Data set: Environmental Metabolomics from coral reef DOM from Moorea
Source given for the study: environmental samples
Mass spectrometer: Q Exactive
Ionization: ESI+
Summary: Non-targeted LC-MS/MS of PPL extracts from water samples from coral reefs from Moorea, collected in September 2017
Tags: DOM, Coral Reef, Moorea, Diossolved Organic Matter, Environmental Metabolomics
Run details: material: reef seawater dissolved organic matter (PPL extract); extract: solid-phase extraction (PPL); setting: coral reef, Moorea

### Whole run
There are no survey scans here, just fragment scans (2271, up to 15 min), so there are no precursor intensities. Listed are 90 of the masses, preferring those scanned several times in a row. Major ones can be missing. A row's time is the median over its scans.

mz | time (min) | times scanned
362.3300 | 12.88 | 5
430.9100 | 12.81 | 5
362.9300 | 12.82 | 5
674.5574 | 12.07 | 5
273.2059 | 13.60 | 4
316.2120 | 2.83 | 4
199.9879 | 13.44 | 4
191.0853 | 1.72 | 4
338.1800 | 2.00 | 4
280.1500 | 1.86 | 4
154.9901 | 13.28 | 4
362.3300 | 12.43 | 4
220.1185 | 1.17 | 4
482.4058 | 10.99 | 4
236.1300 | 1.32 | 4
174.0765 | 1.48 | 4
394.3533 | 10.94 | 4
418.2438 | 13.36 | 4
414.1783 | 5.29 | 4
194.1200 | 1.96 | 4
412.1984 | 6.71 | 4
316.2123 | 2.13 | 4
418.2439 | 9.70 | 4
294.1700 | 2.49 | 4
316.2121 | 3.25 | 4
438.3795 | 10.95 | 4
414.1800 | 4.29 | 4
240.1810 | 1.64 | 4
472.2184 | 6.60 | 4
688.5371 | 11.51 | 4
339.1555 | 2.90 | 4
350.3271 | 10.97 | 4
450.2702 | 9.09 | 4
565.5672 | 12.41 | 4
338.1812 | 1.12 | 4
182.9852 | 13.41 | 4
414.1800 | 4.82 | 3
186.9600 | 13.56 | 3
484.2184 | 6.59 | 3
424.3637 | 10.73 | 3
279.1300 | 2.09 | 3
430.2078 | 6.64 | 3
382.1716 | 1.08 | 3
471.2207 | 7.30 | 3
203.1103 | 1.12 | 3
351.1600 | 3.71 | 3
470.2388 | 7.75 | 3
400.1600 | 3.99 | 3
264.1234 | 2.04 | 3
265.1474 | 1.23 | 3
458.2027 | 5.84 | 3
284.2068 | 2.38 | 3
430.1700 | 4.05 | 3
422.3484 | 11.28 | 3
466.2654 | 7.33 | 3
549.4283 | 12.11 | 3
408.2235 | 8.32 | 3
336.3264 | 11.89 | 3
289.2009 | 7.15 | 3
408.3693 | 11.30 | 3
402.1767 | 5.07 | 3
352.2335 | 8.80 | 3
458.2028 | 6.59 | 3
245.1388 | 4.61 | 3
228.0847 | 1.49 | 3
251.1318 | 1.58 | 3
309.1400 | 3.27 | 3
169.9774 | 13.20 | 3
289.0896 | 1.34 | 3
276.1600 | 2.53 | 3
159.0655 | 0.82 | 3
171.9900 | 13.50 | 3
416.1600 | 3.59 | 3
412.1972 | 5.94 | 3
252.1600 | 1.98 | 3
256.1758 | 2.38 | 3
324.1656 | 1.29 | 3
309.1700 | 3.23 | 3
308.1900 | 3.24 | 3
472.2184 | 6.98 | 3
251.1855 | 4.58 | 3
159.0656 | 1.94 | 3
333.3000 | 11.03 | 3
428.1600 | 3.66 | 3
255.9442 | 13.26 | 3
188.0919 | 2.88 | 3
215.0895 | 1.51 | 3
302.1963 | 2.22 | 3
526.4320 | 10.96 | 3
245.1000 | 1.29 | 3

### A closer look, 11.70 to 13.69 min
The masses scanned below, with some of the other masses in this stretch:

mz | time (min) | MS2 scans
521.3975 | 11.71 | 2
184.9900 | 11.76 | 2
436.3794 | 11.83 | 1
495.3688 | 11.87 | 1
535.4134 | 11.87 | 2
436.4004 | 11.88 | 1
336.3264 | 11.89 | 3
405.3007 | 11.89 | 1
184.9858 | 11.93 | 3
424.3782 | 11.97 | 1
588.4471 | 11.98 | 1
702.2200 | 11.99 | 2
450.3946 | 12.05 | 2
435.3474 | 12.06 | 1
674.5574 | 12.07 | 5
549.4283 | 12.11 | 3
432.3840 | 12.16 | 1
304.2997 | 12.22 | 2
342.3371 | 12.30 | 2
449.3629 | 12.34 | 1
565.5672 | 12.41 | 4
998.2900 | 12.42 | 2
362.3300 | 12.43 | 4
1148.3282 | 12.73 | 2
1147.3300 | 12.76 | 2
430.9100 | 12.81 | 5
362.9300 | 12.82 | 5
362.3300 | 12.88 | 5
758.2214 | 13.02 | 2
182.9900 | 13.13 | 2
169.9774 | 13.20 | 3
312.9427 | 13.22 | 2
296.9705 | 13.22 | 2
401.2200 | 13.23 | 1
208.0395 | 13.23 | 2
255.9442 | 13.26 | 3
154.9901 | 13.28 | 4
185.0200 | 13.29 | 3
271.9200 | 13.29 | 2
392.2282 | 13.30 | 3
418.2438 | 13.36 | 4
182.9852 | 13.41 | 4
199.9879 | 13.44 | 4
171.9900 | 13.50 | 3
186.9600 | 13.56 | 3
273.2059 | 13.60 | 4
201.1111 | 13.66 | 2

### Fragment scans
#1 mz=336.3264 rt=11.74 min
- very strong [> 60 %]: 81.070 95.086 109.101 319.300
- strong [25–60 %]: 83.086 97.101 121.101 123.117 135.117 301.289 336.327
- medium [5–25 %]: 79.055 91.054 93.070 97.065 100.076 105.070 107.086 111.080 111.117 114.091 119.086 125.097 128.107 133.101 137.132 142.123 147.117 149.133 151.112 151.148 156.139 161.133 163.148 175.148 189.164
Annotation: Fragment formulas: 319.300 C22H39O+, 109.101 C8H13+, 95.086 C7H11+, 81.070 C6H9+. Ion C22H42NO+, likely [M+H]+ of C22H41NO; structure open. (p = 0.95)

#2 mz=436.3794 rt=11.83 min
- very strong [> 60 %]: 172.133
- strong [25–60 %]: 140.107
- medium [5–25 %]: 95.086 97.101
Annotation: Fragments: 172.133 C9H18NO2+, 140.107 C8H14NO+. Ion C27H50NO3+, likely [M+H]+ of C27H49NO3; structure open. (p = 0.97)

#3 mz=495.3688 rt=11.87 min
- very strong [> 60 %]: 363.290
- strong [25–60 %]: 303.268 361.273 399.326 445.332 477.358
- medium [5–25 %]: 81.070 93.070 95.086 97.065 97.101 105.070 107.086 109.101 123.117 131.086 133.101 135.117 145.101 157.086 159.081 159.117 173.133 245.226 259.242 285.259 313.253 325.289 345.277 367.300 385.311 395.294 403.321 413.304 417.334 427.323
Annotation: Ion formula C29H51O6+; adduct and structure open. (p = 0.98)

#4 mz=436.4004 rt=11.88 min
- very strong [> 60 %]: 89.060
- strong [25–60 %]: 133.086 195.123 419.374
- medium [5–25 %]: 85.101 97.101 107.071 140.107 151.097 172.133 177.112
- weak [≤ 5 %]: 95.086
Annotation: Assigned ions: 419.374 C24H51O5+, 195.123 C8H19O5+, 172.133 C9H18NO2+, 85.101 C6H13+. Ion formula C24H54NO5+; adduct and structure open. (p = 1.00) Class: Organooxygen compounds.

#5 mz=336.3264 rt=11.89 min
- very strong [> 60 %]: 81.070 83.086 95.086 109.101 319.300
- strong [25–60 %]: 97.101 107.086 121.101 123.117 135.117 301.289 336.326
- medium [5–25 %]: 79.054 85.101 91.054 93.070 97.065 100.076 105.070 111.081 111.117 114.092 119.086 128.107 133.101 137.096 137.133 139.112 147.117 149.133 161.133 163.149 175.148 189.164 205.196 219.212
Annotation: Ion formula C22H42NO+; adduct and structure open. (p = 0.99)

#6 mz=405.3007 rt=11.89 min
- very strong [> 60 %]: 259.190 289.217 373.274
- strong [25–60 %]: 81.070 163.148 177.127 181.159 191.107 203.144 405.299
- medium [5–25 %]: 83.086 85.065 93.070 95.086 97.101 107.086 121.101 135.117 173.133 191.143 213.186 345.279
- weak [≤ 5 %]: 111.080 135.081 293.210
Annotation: Assigned product ions: 373.274 C24H37O3+, 289.217 C19H29O2+, 259.190 C14H27O4+, 203.144 C14H19O+, 191.107 C12H15O2+, 163.148 C12H19+. Ion formula C25H41O4+; adduct and structure open. (p = 0.97)

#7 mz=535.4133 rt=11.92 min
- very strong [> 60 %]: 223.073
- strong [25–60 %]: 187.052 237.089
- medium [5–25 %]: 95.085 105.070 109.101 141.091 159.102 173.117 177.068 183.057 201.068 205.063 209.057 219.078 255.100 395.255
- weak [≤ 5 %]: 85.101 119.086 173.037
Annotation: Low-mass fragments fit 173.117 C9H17O3+, 159.102 C8H15O3+, 109.101 C8H13+, 105.070 C8H9+, 95.085 C7H11+. Candidate ion formulas, none certain: C29H60O6P+, score 0.39.

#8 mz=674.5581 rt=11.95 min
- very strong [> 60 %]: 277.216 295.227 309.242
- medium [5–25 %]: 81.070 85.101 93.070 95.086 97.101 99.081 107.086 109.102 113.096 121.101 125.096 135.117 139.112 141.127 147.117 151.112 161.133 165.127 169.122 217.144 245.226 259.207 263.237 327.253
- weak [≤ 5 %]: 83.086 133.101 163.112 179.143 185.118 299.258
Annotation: Assigned ions: 309.242 C19H33O3+, 295.227 C18H31O3+. Ion C38H76NO8+, likely [M+NH4]+ of C38H72O8; structure open. (p = 0.97)

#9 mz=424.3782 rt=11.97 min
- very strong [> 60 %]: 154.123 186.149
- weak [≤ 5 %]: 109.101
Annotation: Peaks explained: 186.149 C10H20NO2+, 154.123 C9H16NO+. Ion C26H50NO3+, likely [M+H]+ of C26H49NO3; structure open. (p = 0.99)

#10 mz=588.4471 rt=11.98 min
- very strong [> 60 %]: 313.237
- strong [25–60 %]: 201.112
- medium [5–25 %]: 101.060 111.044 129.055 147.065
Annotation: Peaks explained: 313.237 C18H33O4+, 201.112 C10H17O4+, 111.044 C6H7O2+. Ion C32H62NO8+, likely [M+NH4]+ of C32H58O8; structure open. (p = 0.98)

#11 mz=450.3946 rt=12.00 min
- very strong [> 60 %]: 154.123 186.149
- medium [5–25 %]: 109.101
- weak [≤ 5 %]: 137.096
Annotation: Ion formula C28H52NO3+; adduct and structure open. (p = 1.00) Class: Fatty Acyls.

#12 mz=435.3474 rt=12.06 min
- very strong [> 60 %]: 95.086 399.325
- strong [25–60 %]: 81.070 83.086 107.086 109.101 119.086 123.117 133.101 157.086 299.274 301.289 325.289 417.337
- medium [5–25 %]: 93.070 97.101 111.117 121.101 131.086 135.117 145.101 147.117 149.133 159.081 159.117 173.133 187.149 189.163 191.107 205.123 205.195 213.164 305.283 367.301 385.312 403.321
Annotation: Fragment formulas: 417.337 C27H45O3+, 399.325 C27H43O2+, 301.289 C22H37+, 107.086 C8H11+, 95.086 C7H11+, 81.070 C6H9+. Ion formula C27H47O4+; adduct and structure open. (p = 1.00)

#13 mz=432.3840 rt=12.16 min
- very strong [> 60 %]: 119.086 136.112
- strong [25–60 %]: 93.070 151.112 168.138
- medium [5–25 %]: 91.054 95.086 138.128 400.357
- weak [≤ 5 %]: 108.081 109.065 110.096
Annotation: Assigned ions: 168.138 C10H18NO+, 151.112 C10H15O+, 136.112 C9H14N+, 119.086 C9H11+. Ion C28H50NO2+, likely [M+H]+ of C28H49NO2; structure open. (p = 0.73)

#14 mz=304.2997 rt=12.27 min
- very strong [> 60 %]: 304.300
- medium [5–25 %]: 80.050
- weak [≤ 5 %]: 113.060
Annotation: [M]+ of C21H38N: Cetylpyridinium, CCCCCCCCCCCCCCCC[n+]1ccccc1, or an isomer much like it. (p = 0.97)

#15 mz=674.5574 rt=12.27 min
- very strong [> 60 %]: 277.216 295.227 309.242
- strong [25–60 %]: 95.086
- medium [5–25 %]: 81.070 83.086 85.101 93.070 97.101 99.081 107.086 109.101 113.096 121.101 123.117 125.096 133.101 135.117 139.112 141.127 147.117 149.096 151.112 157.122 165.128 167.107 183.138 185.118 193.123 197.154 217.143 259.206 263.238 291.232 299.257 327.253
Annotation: Ion formula C38H76NO8+; adduct and structure open. (p = 0.97)

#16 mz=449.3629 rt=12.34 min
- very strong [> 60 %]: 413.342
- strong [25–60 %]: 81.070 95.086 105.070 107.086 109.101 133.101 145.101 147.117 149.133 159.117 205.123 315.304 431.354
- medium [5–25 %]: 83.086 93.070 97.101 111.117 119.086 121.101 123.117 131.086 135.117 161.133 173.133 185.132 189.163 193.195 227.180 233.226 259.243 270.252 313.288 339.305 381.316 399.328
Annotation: Ion formula C28H49O4+; adduct and structure open. (p = 0.99)

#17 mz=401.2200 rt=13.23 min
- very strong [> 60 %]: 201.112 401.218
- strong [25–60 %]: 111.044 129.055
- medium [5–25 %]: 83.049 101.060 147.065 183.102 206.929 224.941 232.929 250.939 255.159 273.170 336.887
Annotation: The ion at 201.112 would be the monomer if this is a proton-bound dimer. Low-mass fragments fit 147.065 C6H11O4+, 129.055 C6H9O3+, 111.044 C6H7O2+, 101.060 C5H9O2+, 83.049 C5H7O+.

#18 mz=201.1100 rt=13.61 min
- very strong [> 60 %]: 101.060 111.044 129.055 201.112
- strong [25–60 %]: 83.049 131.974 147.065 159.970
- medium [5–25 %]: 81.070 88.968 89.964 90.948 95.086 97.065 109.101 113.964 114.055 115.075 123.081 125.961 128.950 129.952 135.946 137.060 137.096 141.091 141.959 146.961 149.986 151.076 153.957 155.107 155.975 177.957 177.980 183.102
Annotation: Assigned ions: 147.065 C6H11O4+, 129.055 C6H9O3+, 115.075 C6H11O2+, 111.044 C6H7O2+, 101.060 C5H9O2+, 83.049 C5H7O+. Tentative composition C10H17O4+. (p = 0.89)

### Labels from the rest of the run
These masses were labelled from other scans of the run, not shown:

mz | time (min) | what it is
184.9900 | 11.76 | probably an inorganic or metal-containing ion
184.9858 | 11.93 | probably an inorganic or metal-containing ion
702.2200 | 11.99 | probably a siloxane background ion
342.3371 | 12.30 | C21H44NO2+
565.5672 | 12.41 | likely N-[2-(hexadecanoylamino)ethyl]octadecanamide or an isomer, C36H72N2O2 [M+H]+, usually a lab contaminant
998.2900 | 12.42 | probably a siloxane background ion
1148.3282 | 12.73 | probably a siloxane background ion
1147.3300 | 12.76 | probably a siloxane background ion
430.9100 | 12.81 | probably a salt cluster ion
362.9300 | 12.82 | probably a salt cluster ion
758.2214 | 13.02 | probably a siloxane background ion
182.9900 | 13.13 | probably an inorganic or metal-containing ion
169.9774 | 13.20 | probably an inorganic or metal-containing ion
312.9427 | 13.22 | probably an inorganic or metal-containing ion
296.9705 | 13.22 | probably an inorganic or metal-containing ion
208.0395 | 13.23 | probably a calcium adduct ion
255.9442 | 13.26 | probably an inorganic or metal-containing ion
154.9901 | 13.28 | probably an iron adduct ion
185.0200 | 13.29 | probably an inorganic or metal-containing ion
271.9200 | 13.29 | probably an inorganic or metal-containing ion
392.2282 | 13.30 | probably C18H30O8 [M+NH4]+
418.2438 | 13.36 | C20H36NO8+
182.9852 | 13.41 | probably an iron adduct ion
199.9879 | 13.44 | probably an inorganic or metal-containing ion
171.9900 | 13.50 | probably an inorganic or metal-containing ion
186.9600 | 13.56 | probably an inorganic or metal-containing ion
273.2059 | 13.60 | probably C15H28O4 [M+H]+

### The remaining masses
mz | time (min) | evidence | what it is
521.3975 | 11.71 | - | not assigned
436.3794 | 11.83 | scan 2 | probably C27H49NO3 [M+H]+
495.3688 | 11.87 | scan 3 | C29H51O6+
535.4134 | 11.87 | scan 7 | not assigned
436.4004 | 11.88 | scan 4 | C24H54NO5+, in a PEG-type series, so probably a contaminant
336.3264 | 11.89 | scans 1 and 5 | probably C22H41NO [M+H]+
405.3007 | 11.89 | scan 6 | C25H41O4+
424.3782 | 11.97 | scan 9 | probably C26H49NO3 [M+H]+
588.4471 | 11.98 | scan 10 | probably C32H58O8 [M+NH4]+
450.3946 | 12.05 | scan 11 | C28H52NO3+
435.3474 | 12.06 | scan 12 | C27H47O4+
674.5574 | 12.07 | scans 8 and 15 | probably C38H72O8 [M+NH4]+
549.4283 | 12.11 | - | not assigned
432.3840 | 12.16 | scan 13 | probably C28H49NO2 [M+H]+
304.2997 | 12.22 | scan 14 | Cetylpyridinium or an isomer, C21H38N [M]+, usually a lab contaminant
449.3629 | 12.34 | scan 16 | C28H49O4+
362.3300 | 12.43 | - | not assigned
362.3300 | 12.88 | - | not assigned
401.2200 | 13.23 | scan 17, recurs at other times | not assigned (perhaps background, or a peak's tail)
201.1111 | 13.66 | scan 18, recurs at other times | tentatively C10H17O4+ (perhaps background, or a peak's tail)